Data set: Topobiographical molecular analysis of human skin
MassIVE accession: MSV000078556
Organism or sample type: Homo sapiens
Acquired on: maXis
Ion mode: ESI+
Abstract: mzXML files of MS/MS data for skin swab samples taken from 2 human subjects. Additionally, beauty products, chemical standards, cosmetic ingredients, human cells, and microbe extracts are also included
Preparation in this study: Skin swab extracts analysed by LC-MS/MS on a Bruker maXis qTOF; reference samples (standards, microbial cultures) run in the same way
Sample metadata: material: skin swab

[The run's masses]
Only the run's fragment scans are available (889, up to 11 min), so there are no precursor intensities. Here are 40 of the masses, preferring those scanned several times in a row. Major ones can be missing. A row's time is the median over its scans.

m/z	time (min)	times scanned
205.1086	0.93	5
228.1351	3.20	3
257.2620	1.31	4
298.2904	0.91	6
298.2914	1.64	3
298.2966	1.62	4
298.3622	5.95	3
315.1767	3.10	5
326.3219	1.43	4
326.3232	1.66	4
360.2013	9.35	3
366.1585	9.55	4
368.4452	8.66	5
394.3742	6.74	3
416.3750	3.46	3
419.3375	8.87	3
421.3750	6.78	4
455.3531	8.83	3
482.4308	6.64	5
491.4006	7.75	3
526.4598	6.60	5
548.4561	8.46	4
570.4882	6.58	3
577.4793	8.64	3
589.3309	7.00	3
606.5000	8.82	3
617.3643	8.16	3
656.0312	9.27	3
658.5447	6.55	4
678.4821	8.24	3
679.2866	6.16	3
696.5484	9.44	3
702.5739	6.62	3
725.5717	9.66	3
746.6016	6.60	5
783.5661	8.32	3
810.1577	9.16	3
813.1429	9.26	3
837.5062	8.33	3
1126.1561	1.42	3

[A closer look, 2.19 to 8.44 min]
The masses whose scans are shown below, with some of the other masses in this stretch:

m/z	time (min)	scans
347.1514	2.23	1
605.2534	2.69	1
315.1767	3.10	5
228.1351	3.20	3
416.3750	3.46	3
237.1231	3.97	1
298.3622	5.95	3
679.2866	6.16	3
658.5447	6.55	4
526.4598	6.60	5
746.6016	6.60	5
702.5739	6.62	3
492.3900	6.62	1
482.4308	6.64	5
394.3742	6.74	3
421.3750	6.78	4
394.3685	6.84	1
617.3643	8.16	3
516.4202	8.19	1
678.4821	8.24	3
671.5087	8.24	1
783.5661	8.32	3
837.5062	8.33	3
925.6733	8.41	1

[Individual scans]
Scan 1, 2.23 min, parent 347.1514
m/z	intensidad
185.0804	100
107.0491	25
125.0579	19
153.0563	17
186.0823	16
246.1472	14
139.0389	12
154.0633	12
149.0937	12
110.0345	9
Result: Ion formula probably C19H23O6+. A better scan would help confirm this. Estimated probability 0.68.
Peak formulas, by exact mass:
- 185.0804 = C9H13O4+
- 149.0937 = C10H13O+
- 139.0389 = C7H7O3+
- 125.0579 = C7H9O2+
- 107.0491 = C7H7O+

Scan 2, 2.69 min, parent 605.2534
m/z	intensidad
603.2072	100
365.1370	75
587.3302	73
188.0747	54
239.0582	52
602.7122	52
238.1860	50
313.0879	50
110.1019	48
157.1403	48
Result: Ion formula probably C29H42NaO12+. This ion alone may not settle the call.

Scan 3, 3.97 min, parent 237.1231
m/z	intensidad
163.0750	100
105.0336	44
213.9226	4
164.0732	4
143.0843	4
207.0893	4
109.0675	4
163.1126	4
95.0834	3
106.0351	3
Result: Ion C12H17N2O3+, likely [M+H]+ of C12H16N2O3; structure open. Estimated probability 0.71.
Peak formulas, by exact mass:
- 163.0750 = C10H11O2+ loss of C2H6N2O
- 105.0336 = C7H5O+

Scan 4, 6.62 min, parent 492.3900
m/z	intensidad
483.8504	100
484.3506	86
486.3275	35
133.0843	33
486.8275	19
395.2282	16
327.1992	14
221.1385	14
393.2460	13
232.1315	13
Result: Ion formula probably C26H54NO7+. This ion alone may not settle the call.

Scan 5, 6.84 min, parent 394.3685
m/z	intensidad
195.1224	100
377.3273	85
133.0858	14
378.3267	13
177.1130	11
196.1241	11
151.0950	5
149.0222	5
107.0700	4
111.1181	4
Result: Ion formula probably C23H49NNaO2+. This ion alone may not settle the call.

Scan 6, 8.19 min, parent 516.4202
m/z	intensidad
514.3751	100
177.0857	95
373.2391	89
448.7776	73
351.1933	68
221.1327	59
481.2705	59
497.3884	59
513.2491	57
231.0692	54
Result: Ion formula probably C29H58NO6+. A better scan would help confirm this.

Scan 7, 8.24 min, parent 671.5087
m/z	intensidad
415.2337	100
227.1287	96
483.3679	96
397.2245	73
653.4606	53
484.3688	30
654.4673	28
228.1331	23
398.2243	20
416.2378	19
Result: Ion formula probably C38H71O9+.

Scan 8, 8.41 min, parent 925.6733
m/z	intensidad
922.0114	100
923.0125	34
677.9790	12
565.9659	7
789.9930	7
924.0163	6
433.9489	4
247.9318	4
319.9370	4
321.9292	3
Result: Ion formula probably C58H94KO6+. This ion alone may not settle the call. Some main peaks are unassigned, so the spectrum may be mixed.

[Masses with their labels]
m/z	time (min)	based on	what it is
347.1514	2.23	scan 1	tentatively C19H23O6+
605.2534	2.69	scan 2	tentatively C29H42NaO12+
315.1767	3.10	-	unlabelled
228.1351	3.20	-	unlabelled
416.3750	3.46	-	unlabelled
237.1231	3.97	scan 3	probably C12H16N2O3 [M+H]+
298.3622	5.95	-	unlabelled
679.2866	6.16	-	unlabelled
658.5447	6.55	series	likely a PEG-type polymer or detergent, in a series with steps of C2H4O
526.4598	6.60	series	likely a PEG-type polymer or detergent, in a series with steps of C2H4O
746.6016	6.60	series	likely a PEG-type polymer or detergent, in a series with steps of C2H4O
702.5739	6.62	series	likely a PEG-type polymer or detergent, in a series with steps of C2H4O
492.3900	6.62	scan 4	tentatively C26H54NO7+
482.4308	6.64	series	likely a PEG-type polymer or detergent, in a series with steps of C2H4O
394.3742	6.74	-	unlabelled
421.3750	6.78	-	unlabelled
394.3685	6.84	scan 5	tentatively C23H49NNaO2+
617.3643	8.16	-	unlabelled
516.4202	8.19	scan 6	tentatively C29H58NO6+
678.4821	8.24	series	likely a PEG-type polymer or detergent, in a series with steps of C2H4O
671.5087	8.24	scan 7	tentatively C38H71O9+
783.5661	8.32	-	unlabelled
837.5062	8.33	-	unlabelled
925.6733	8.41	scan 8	tentatively C58H94KO6+ (the spectrum may be mixed)